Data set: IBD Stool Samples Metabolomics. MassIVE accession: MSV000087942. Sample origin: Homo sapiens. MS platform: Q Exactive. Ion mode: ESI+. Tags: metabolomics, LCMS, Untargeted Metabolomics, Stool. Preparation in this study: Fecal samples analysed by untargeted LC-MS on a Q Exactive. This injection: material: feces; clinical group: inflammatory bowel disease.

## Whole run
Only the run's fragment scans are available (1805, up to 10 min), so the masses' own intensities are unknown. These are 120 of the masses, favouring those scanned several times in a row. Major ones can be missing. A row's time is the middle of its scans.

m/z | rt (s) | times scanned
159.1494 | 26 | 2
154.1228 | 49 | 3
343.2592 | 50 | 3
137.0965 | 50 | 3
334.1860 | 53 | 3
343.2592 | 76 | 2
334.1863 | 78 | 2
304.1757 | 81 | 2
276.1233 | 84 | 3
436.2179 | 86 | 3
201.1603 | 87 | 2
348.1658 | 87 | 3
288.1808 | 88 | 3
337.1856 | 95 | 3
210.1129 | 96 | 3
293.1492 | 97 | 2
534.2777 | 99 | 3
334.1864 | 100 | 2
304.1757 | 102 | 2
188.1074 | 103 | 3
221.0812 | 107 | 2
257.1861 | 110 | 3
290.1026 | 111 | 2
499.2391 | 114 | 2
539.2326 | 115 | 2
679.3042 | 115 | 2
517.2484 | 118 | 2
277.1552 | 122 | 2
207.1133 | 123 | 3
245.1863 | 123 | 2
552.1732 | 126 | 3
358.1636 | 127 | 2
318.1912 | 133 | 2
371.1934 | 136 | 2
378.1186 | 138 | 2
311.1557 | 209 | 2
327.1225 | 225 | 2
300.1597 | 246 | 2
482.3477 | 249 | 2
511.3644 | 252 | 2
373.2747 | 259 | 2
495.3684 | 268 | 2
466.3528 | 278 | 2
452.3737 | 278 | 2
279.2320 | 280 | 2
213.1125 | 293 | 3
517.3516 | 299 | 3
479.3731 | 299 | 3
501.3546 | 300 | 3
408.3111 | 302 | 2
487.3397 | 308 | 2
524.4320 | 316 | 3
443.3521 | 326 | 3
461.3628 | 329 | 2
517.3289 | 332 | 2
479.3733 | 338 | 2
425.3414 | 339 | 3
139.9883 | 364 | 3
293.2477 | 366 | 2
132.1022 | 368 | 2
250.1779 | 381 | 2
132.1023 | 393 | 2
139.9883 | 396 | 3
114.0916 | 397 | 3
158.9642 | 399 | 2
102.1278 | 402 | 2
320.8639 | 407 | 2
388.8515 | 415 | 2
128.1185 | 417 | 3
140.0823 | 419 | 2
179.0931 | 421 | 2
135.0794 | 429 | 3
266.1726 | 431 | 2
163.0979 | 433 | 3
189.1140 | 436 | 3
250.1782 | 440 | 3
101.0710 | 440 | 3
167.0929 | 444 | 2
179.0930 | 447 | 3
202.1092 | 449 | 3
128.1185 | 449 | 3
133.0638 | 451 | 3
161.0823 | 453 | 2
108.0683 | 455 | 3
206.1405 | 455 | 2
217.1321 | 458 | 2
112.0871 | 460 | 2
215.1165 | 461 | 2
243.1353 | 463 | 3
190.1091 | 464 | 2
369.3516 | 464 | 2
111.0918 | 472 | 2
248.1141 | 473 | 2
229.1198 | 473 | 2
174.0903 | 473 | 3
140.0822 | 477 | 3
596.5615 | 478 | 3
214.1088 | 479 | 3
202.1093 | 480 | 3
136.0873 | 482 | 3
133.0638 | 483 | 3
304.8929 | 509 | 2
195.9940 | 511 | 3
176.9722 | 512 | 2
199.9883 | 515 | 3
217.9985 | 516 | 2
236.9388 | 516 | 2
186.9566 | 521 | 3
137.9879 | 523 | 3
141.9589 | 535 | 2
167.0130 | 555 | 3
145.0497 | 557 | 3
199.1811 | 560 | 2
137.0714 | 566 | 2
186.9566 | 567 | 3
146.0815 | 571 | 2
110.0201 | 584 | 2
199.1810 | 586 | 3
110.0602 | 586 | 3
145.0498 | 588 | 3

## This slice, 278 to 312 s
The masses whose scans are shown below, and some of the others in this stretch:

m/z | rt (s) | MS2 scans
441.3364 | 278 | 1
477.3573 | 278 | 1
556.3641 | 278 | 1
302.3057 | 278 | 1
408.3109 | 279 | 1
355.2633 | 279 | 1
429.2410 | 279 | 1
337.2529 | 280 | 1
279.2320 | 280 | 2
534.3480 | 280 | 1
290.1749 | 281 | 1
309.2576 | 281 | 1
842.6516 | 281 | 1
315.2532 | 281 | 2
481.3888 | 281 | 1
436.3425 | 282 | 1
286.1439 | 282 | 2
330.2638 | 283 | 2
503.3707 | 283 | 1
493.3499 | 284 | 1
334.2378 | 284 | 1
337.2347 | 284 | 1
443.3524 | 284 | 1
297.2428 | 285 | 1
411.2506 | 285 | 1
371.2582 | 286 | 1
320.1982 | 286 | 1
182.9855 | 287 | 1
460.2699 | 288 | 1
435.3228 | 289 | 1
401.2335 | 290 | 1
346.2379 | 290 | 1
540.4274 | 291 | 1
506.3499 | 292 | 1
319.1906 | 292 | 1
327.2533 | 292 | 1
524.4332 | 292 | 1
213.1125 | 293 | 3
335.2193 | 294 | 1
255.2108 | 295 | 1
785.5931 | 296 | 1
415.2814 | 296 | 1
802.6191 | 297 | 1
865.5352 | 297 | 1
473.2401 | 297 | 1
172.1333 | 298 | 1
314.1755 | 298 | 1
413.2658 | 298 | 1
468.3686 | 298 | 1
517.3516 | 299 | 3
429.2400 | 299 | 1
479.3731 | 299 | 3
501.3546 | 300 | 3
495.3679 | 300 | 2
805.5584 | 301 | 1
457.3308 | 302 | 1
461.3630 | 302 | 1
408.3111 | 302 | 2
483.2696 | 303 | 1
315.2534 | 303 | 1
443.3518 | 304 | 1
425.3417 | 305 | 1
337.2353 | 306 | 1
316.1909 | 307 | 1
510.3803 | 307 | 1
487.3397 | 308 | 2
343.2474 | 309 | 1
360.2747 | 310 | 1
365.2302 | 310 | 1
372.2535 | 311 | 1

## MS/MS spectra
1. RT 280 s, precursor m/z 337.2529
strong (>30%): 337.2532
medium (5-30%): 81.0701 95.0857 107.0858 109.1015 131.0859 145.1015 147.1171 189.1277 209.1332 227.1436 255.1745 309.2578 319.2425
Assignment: Tentative composition C24H33O+. May be an in-source fragment.
Peak formulas, by exact mass:
- 337.2532 = C24H33O+ (precursor)
- 319.2425 = C24H31+
- 309.2578 = C23H33+
- 255.1745 = C18H23O+
- 227.1436 = C16H19O+
- 209.1332 = C16H17+
- 189.1277 = C13H17O+
- 147.1171 = C11H15+
- 145.1015 = C11H13+
- 131.0859 = C10H11+
- 109.1015 = C8H13+
- 107.0858 = C8H11+
- 95.0857 = C7H11+
- 81.0701 = C6H9+

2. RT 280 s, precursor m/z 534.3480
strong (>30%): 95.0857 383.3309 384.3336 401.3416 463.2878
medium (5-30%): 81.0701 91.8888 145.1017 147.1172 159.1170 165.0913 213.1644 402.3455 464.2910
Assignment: Likely formula C27H48O7S ([M+NH4]+, ion C27H52NO7S+). Class: Steroids and steroid derivatives.
Possible structures for C27H48O7S [M+NH4]+ (probability):
- CC(CCCC(C)C1CCC2C3C(O)CC4CC(O)CCC4(C)C3CC(O)C12C)COS(=O)(=O)O (in silico): 13%
- none of these: 87%
Peak formulas, by exact mass:
- 463.2878 = C27H43O4S+
- 213.1644 = C16H21+
- 165.0913 = C10H13O2+
- 159.1170 = C12H15+
- 147.1172 = C11H15+
- 145.1017 = C11H13+
- 95.0857 = C7H11+
- 81.0701 = C6H9+

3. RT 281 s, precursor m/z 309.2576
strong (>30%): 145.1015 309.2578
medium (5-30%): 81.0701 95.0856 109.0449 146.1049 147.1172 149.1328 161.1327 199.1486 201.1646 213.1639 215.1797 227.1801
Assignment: Ranked ion formulas (unconfirmed): C23H33+ 0.77. If C23H33+: fragments: 227.1801 C17H23+, 215.1797 C16H23+, 213.1639 C16H21+, 201.1646 C15H21+, 199.1486 C15H19+, 161.1327 C12H17+, 149.1328 C11H17+, 147.1172 C11H15+, 145.1015 C11H13+, 95.0856 C7H11+, 81.0701 C6H9+.

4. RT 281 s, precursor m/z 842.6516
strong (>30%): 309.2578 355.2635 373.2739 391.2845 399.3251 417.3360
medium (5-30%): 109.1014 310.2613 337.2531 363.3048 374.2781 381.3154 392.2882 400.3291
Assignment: Fragments with one fitting formula: 109.1014 C8H13+.

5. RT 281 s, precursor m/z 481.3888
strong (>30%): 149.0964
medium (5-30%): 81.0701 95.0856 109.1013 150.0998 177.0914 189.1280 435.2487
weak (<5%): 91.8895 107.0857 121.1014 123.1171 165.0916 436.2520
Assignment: Likely formula C29H52O5 ([M+H]+, ion C29H53O5+).
Peak formulas, by exact mass:
- 189.1280 = C13H17O+
- 177.0914 = C11H13O2+
- 149.0964 = C10H13O+
- 109.1013 = C8H13+
- 95.0856 = C7H11+
- 81.0701 = C6H9+

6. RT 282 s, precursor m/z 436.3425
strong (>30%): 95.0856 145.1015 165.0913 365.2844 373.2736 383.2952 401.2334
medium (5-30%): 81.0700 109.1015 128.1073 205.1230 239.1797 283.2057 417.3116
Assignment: Tentative composition C26H46NO4+. Class: Steroids and steroid derivatives.
Peak formulas, by exact mass:
- 383.2952 = C26H39O2+
- 373.2736 = C24H37O3+
- 365.2844 = C26H37O+
- 239.1797 = C18H23+
- 205.1230 = C13H17O2+
- 165.0913 = C10H13O2+
- 145.1015 = C11H13+
- 128.1073 = C7H14NO+
- 109.1015 = C8H13+
- 95.0856 = C7H11+
- 81.0700 = C6H9+

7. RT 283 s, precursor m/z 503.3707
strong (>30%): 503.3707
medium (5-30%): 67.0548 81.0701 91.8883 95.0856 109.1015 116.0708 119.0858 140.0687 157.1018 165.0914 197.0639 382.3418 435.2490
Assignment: Appears at about the same time as scan 5, and together they fit one molecule, C29H52O5, as [M+H]+ there and [M+Na]+ here. That would make the ion C29H52NaO5+.
Peak formulas, by exact mass:
- 503.3707 = C29H52NaO5+ (precursor)
- 165.0914 = C10H13O2+
- 157.1018 = C12H13+
- 119.0858 = C9H11+
- 109.1015 = C8H13+
- 95.0856 = C7H11+
- 81.0701 = C6H9+
- 67.0548 = C5H7+

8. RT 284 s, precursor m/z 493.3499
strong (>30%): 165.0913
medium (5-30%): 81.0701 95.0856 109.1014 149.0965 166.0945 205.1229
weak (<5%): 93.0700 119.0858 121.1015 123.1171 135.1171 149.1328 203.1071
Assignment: Tentative composition C27H50NaO6+.
Peak formulas, by exact mass:
- 205.1229 = C13H17O2+
- 165.0913 = C10H13O2+
- 149.0965 = C10H13O+
- 123.1171 = C9H15+
- 109.1014 = C8H13+
- 95.0856 = C7H11+
- 81.0701 = C6H9+

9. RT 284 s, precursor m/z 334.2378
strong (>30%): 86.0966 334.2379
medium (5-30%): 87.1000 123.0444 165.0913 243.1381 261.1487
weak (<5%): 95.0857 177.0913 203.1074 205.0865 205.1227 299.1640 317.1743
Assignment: Tentative composition C20H32NO3+.
Peak formulas, by exact mass:
- 334.2379 = C20H32NO3+ (precursor)
- 261.1487 = C16H21O3+
- 205.1227 = C13H17O2+
- 203.1074 = C13H15O2+
- 165.0913 = C10H13O2+
- 123.0444 = C7H7O2+
- 95.0857 = C7H11+
- 86.0966 = C5H12N+

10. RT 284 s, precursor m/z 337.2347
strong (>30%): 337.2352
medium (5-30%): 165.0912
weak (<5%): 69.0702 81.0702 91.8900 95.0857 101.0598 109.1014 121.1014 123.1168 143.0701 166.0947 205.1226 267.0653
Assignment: Tentative composition C18H34NaO4+. This scan alone may not settle the call.
Peak formulas, by exact mass:
- 337.2352 = C18H34NaO4+ (precursor)
- 165.0912 = C10H13O2+
- 143.0701 = C7H11O3+
- 123.1168 = C9H15+
- 121.1014 = C9H13+
- 109.1014 = C8H13+
- 101.0598 = C5H9O2+
- 95.0857 = C7H11+
- 81.0702 = C6H9+
- 69.0702 = C5H9+

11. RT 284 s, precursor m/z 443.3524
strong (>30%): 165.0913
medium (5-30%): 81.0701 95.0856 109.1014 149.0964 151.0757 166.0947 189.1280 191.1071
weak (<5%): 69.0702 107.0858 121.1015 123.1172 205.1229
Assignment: Composition C29H47O3+; not identified further. Class: Prenol lipids.
Possible structures (probability):
- 13'-carboxy-alpha-tocopherol, Cc1c(C)c2c(c(C)c1O)CCC(C)(CCCC(C)CCCC(C)CCCC(C)C(=O)O)O2 as [M+H-H2O]+: 14%
- CC(C)=CCCC(C)=CCCC(C)=CCCC(C)(O)CCc1c(C)c(O)c(C)c(C)c1O as [M+H]+: 13%
- none of these: 73%
Peak formulas, by exact mass:
- 205.1229 = C13H17O2+
- 191.1071 = C12H15O2+
- 189.1280 = C13H17O+
- 165.0913 = C10H13O2+
- 151.0757 = C9H11O2+
- 149.0964 = C10H13O+
- 121.1015 = C9H13+
- 109.1014 = C8H13+
- 95.0856 = C7H11+
- 81.0701 = C6H9+

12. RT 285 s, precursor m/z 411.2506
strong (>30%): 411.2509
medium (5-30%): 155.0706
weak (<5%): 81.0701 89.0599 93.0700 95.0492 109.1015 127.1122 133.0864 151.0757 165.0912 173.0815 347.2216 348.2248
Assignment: Tentative composition C24H36NaO4+.
Possible structures for C24H36O4 [M+Na]+ (probability):
- 3,12-Diketocholanic acid, CC(CCC(=O)O)C1CCC2C3CCC4CC(=O)CCC4(C)C3CC(=O)C12C: 10%
- 7alpha-hydroxy-3-oxochol-4-en-24-oate, CC(CCC(=O)O)C1CCC2C3C(O)CC4=CC(=O)CCC4(C)C3CCC12C: 7%
- none of these: 83%
Peak formulas, by exact mass:
- 411.2509 = C24H36NaO4+ (precursor)
- 347.2216 = C21H31O4+
- 173.0815 = C8H13O4+
- 165.0912 = C10H13O2+
- 155.0706 = C8H11O3+
- 151.0757 = C9H11O2+
- 127.1122 = C8H15O+
- 109.1015 = C8H13+
- 95.0492 = C6H7O+
- 93.0700 = C7H9+
- 81.0701 = C6H9+

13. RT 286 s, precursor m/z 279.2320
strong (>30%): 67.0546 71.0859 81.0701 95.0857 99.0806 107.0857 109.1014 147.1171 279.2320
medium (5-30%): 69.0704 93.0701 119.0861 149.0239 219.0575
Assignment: Composition C18H31O2+; not identified further. Class: Fatty Acyls.
Peak formulas, by exact mass:
- 279.2320 = C18H31O2+ (precursor)
- 147.1171 = C11H15+
- 119.0861 = C9H11+
- 109.1014 = C8H13+
- 107.0857 = C8H11+
- 99.0806 = C6H11O+
- 95.0857 = C7H11+
- 93.0701 = C7H9+
- 81.0701 = C6H9+
- 71.0859 = C5H11+
- 69.0704 = C5H9+
- 67.0546 = C5H7+

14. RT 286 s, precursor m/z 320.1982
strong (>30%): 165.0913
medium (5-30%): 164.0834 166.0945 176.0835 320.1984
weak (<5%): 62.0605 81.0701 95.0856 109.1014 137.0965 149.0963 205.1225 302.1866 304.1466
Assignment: Ranked ion formulas (unconfirmed): C15H31NO4P+ 0.59; C17H26N3O3+ 0.39. Top candidate: [M+H]+ of C15H30NO4P.

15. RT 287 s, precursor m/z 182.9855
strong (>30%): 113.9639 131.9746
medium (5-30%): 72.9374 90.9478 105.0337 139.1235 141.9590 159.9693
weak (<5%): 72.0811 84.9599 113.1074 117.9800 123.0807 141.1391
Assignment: Likely inorganic or metal-containing ion.

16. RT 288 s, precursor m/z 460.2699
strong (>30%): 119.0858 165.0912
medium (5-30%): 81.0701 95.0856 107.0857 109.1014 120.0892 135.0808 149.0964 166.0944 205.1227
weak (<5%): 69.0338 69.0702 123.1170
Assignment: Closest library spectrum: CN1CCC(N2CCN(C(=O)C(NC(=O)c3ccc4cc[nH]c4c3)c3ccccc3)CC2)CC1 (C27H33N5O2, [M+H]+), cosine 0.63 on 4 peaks; too weak to name it. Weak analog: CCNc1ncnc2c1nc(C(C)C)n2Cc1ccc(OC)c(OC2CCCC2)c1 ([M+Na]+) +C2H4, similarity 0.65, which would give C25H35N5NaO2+. Ranked ion formulas (unconfirmed): C26H38NO6+ 0.83. If C26H38NO6+: assigned ions: 205.1227 C13H17O2+, 165.0912 C10H13O2+, 149.0964 C10H13O+, 135.0808 C9H11O+, 119.0858 C9H11+, 109.1014 C8H13+, 107.0857 C8H11+, 95.0856 C7H11+, 81.0701 C6H9+, 69.0338 C4H5O+.

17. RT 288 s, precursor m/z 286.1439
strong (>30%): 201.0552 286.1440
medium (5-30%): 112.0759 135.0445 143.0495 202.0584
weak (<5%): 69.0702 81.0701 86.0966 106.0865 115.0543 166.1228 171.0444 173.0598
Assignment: Formula C17H19NO3, ion [M+H]+. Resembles Piperine (O=C(C=CC=Cc1ccc2c(c1)OCO2)N1CCCCC1) but not peak for peak; possibly an isomer.
Peak formulas, by exact mass:
- 286.1440 = C17H20NO3+ (precursor)
- 201.0552 = C12H9O3+
- 173.0598 = C11H9O2+
- 171.0444 = C11H7O2+
- 143.0495 = C10H7O+
- 135.0445 = C8H7O2+
- 115.0543 = C9H7+
- 112.0759 = C6H10NO+
- 86.0966 = C5H12N+

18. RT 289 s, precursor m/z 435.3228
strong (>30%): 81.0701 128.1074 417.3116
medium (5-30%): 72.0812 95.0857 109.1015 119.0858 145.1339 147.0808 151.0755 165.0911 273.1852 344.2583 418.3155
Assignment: Tentative composition C25H43N2O4+. This scan alone may not settle the call.
Peak formulas, by exact mass:
- 417.3116 = C25H41N2O3+
- 344.2583 = C22H34NO2+
- 273.1852 = C18H25O2+
- 165.0911 = C10H13O2+
- 151.0755 = C9H11O2+
- 147.0808 = C10H11O+
- 145.1339 = C7H17N2O+
- 128.1074 = C7H14NO+
- 119.0858 = C9H11+
- 109.1015 = C8H13+
- 95.0857 = C7H11+
- 81.0701 = C6H9+
- 72.0812 = C4H10N+

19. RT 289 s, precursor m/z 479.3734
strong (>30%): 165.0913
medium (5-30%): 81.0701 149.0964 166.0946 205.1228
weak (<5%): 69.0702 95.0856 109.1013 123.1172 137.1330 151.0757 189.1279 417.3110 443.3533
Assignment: Likely formula C29H50O5 ([M+H]+, ion C29H51O5+). Class: Prenol lipids.
Peak formulas, by exact mass:
- 205.1228 = C13H17O2+
- 165.0913 = C10H13O2+
- 149.0964 = C10H13O+
- 109.1013 = C8H13+
- 95.0856 = C7H11+
- 81.0701 = C6H9+

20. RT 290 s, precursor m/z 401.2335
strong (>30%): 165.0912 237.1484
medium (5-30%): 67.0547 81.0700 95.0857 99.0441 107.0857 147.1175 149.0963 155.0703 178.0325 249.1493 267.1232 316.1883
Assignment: Ranked ion formulas (unconfirmed): C24H33O5+ 0.32. Fragments with one fitting formula: 155.0703 C8H11O3+, 149.0963 C10H13O+, 147.1175 C11H15+, 107.0857 C8H11+, 99.0441 C5H7O2+, 95.0857 C7H11+, 81.0700 C6H9+, 67.0547 C5H7+.

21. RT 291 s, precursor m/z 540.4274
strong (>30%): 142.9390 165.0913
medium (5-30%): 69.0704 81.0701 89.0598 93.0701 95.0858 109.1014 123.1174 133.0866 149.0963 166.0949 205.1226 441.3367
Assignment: Tentative composition C31H58NO6+. The call may need more than this one scan.
Peak formulas, by exact mass:
- 441.3367 = C29H45O3+
- 205.1226 = C13H17O2+
- 165.0913 = C10H13O2+
- 149.0963 = C10H13O+
- 123.1174 = C9H15+
- 109.1014 = C8H13+
- 95.0858 = C7H11+
- 93.0701 = C7H9+
- 81.0701 = C6H9+
- 69.0704 = C5H9+

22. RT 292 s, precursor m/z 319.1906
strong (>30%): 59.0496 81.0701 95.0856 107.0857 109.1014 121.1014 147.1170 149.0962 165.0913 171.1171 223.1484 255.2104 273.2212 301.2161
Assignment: Tentative composition C19H27O4+.
Peak formulas, by exact mass:
- 223.1484 = C17H19+
- 171.1171 = C13H15+
- 165.0913 = C10H13O2+
- 149.0962 = C10H13O+
- 147.1170 = C11H15+
- 121.1014 = C9H13+
- 109.1014 = C8H13+
- 107.0857 = C8H11+
- 95.0856 = C7H11+
- 81.0701 = C6H9+
- 59.0496 = C3H7O+

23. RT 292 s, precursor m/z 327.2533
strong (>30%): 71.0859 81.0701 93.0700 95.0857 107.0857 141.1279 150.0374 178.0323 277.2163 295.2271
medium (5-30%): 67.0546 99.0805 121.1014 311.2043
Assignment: Likely formula C19H34O4 ([M+H]+, ion C19H35O4+). Class: Fatty Acyls.
Possible structures for C19H34O4 [M+H]+ (probability):
- CCCCCC(=O)CCCC(=O)CCCCCCCC(=O)OC (in silico): 12%
- none of these: 88%
Peak formulas, by exact mass:
- 295.2271 = C18H31O3+
- 277.2163 = C18H29O2+
- 141.1279 = C9H17O+
- 121.1014 = C9H13+
- 107.0857 = C8H11+
- 99.0805 = C6H11O+
- 95.0857 = C7H11+
- 93.0700 = C7H9+
- 81.0701 = C6H9+
- 71.0859 = C5H11+
- 67.0546 = C5H7+

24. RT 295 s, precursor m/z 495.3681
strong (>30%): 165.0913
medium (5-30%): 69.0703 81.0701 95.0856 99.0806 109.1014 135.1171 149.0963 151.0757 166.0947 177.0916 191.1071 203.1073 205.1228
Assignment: Likely formula C29H50O6 ([M+H]+, ion C29H51O6+). Class: Prenol lipids.
Peak formulas, by exact mass:
- 205.1228 = C13H17O2+
- 203.1073 = C13H15O2+
- 191.1071 = C12H15O2+
- 177.0916 = C11H13O2+
- 165.0913 = C10H13O2+
- 151.0757 = C9H11O2+
- 149.0963 = C10H13O+
- 135.1171 = C10H15+
- 109.1014 = C8H13+
- 99.0806 = C6H11O+
- 95.0856 = C7H11+
- 81.0701 = C6H9+
- 69.0703 = C5H9+

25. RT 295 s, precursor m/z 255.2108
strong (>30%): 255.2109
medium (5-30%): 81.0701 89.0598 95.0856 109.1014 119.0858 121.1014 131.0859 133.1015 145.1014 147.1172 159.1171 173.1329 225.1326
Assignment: Composition C19H27+; not identified further. Class: Steroids and steroid derivatives.
Possible structures for C19H30O2 [M+H-2H2O]+ (probability):
- androst-5-en-3beta,17beta-diol, CC12CCC(O)CC1=CCC1C2CCC2(C)C(O)CCC12: 25%
- CC12CCCCC1=CC(O)C1C2CCC2(C)C(O)CCC12: 4%
- CC12CCCC1C1C(O)CC3=CC(O)CCC3(C)C1CC2 (in silico): 3%
- none of these: 68%
Peak formulas, by exact mass:
- 255.2109 = C19H27+ (precursor)
- 173.1329 = C13H17+
- 159.1171 = C12H15+
- 147.1172 = C11H15+
- 145.1014 = C11H13+
- 133.1015 = C10H13+
- 131.0859 = C10H11+
- 121.1014 = C9H13+
- 119.0858 = C9H11+
- 109.1014 = C8H13+
- 95.0856 = C7H11+
- 81.0701 = C6H9+

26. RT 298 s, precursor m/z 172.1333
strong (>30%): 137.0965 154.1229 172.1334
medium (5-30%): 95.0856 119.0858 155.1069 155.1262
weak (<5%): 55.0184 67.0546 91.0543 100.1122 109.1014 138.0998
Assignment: Level 2: gabapentin | C9H17NO2 | [M+H]+ | NCC1(CC(=O)O)CCCCC1.
Peak formulas, by exact mass:
- 172.1334 = C9H18NO2+ (precursor)
- 155.1069 = C9H15O2+
- 154.1229 = C9H16NO+
- 137.0965 = C9H13O+
- 119.0858 = C9H11+
- 109.1014 = C8H13+
- 95.0856 = C7H11+
- 91.0543 = C7H7+
- 67.0546 = C5H7+
- 55.0184 = C3H3O+

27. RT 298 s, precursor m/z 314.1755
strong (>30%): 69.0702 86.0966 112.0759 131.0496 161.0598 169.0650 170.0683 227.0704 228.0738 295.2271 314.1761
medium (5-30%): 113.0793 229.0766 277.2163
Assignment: Composition C19H24NO3+; not identified further. Class: Benzodioxoles.
Peak formulas, by exact mass:
- 314.1761 = C19H24NO3+ (precursor)
- 227.0704 = C14H11O3+
- 169.0650 = C12H9O+
- 161.0598 = C10H9O2+
- 131.0496 = C9H7O+
- 112.0759 = C6H10NO+
- 86.0966 = C5H12N+
- 69.0702 = C5H9+

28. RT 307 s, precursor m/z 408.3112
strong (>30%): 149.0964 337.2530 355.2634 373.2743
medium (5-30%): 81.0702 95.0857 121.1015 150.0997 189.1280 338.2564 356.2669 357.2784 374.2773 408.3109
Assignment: Likely formula C24H38O4 ([M+NH4]+, ion C24H42NO4+). Class: Steroids and steroid derivatives.
Possible structures for C24H38O4 [M+NH4]+ (probability):
- 3a,7k-chenodeoxy-cholic-acid, CC(CCC(=O)O)C1CCC2C3C(=O)CC4CC(O)CCC4(C)C3CCC12C: 23%
- CC(CCC(=O)O)C1CCC2C3CC(=O)C4CC(O)CCC4(C)C3CCC12C: 10%
- Apocholic acid, CC(CCC(=O)O)C1CCC2=C3CCC4CC(O)CCC4(C)C3CC(O)C21C: 9%
- none of these: 58%
Peak formulas, by exact mass:
- 408.3109 = C24H42NO4+ (precursor)
- 373.2743 = C24H37O3+
- 355.2634 = C24H35O2+
- 337.2530 = C24H33O+
- 189.1280 = C13H17O+
- 149.0964 = C10H13O+
- 121.1015 = C9H13+
- 95.0857 = C7H11+
- 81.0702 = C6H9+

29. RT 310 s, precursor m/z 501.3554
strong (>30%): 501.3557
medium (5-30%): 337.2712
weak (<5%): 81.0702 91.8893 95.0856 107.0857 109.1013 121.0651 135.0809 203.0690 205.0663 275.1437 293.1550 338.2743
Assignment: This mass peaks at the same time as that of scan 19, and the two masses fit one molecule, C29H50O5, as [M+H]+ there and [M+Na]+ here. That would make the ion C29H50NaO5+.
Peak formulas, by exact mass:
- 501.3557 = C29H50NaO5+ (precursor)
- 337.2712 = C19H38NaO3+
- 203.0690 = C10H12NaO3+
- 135.0809 = C9H11O+
- 121.0651 = C8H9O+
- 109.1013 = C8H13+
- 107.0857 = C8H11+
- 95.0856 = C7H11+
- 81.0702 = C6H9+

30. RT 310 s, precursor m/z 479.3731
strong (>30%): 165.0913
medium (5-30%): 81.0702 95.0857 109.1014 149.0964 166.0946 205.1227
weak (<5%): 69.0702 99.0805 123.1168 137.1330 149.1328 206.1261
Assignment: Composition C29H51O5+; not identified further. Class: Prenol lipids.
Peak formulas, by exact mass:
- 205.1227 = C13H17O2+
- 165.0913 = C10H13O2+
- 149.0964 = C10H13O+
- 109.1014 = C8H13+
- 95.0857 = C7H11+
- 81.0702 = C6H9+

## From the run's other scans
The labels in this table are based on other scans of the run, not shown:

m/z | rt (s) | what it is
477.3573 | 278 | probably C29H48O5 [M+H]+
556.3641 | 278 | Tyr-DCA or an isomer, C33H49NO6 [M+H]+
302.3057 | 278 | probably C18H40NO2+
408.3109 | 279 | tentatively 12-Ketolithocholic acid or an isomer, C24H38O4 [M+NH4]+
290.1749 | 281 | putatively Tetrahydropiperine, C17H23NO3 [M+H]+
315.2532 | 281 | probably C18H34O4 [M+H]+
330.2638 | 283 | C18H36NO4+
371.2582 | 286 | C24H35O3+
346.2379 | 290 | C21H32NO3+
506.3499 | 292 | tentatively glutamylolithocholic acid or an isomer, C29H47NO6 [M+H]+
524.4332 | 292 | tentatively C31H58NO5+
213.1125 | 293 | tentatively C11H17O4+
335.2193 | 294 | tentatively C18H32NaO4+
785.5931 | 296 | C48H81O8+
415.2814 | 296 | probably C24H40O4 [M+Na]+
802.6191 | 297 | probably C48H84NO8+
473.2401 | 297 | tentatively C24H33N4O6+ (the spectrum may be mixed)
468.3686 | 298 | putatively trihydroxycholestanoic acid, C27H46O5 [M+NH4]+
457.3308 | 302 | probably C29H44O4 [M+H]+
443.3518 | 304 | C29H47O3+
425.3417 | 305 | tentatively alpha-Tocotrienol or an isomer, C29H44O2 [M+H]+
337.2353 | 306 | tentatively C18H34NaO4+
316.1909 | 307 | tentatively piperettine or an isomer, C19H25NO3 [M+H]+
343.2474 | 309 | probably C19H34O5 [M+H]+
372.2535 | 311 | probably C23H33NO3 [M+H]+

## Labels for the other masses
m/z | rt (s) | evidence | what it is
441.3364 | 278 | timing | probably [M+H-2H2O]+ of the molecule that gives 477.3573 (C29H48O5)
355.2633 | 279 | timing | probably [M+H-2H2O]+ of the molecule that gives 408.3109 (tentatively 12-Ketolithocholic acid or an isomer)
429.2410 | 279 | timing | probably [M+K]+ of the molecule that gives 408.3109 (tentatively 12-Ketolithocholic acid or an isomer)
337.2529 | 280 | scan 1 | tentatively C24H33O+
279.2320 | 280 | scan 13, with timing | probably [M+H-2H2O]+ of the molecule that gives 315.2532 (C18H34O4)
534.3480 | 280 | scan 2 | probably C27H48O7S [M+NH4]+
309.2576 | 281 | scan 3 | unknown
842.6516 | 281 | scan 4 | unknown
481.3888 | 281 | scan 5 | probably C29H52O5 [M+H]+
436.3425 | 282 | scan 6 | tentatively C26H46NO4+
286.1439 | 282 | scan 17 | tentatively Piperine or an isomer, C17H19NO3 [M+H]+
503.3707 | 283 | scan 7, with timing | probably [M+Na]+ of the molecule that gives 481.3888 (C29H52O5)
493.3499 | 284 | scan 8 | tentatively C27H50NaO6+
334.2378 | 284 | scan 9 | tentatively C20H32NO3+
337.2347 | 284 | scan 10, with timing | probably [M+Na]+ of the molecule that gives 315.2532 (C18H34O4)
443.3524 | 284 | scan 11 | C29H47O3+
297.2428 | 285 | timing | probably [M+H-H2O]+ of the molecule that gives 315.2532 (C18H34O4)
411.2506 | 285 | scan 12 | tentatively C24H36NaO4+
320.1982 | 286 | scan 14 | unknown
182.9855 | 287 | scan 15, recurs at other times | probably an inorganic or metal-containing ion (perhaps background, or a peak's tail)
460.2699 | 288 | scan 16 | unknown
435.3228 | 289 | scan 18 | tentatively C25H43N2O4+
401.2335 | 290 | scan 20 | unknown
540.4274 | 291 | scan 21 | tentatively C31H58NO6+
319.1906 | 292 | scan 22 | tentatively C19H27O4+
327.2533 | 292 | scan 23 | probably C19H34O4 [M+H]+
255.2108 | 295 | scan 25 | C19H27+
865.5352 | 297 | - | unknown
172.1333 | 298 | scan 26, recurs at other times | putatively gabapentin, C9H17NO2 [M+H]+ (perhaps background, or a peak's tail)
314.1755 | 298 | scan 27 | C19H24NO3+
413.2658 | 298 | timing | probably [M+Na]+ of the molecule that gives 408.3111 (C24H38O4)
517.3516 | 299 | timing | probably [M+Na]+ of the molecule that gives 495.3679 (C29H50O6)
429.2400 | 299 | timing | probably [M+K]+ of the molecule that gives 408.3111 (C24H38O4)
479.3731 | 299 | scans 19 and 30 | probably C29H50O5 [M+H]+
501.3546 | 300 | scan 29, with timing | probably [M+Na]+ of the molecule that gives 479.3731 (C29H50O5)
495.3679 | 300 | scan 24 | probably C29H50O6 [M+H]+
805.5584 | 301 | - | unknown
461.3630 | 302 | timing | probably [M+H-H2O]+ of the molecule that gives 479.3731 (C29H50O5)
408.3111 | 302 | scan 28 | probably C24H38O4 [M+NH4]+
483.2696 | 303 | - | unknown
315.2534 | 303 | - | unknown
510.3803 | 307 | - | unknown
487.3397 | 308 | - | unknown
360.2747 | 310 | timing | probably [M+NH4]+ of the molecule that gives 343.2474 (C19H34O5)
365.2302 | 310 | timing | probably [M+Na]+ of the molecule that gives 343.2474 (C19H34O5)

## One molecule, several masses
- At 278 s, 2 masses probably come from one molecule, C29H48O5: 477.3573 [M+H]+ and 441.3364 [M+H-2H2O]+.
- At 279 s, 3 masses probably come from one molecule, tentatively 12-Ketolithocholic acid or an isomer (C24H38O4): 408.3109 [M+NH4]+, 429.2410 [M+K]+ and 355.2633 [M+H-2H2O]+.
- At 281 s, 4 masses probably come from one molecule, C18H34O4: 315.2532 [M+H]+, 337.2347 [M+Na]+, 297.2428 [M+H-H2O]+ and 279.2320 [M+H-2H2O]+.
- At 281 s, 2 masses probably come from one molecule, C29H52O5: 481.3888 [M+H]+ and 503.3707 [M+Na]+.
- At 299 s, 3 masses probably come from one molecule, C29H50O5: 479.3731 [M+H]+, 501.3546 [M+Na]+ and 461.3630 [M+H-H2O]+.
- At 300 s, 2 masses probably come from one molecule, C29H50O6: 495.3679 [M+H]+ and 517.3516 [M+Na]+.
- At 302 s, 3 masses probably come from one molecule, C24H38O4: 408.3111 [M+NH4]+, 413.2658 [M+Na]+ and 429.2400 [M+K]+.
- At 309 s, 3 masses probably come from one molecule, C19H34O5: 343.2474 [M+H]+, 365.2302 [M+Na]+ and 360.2747 [M+NH4]+.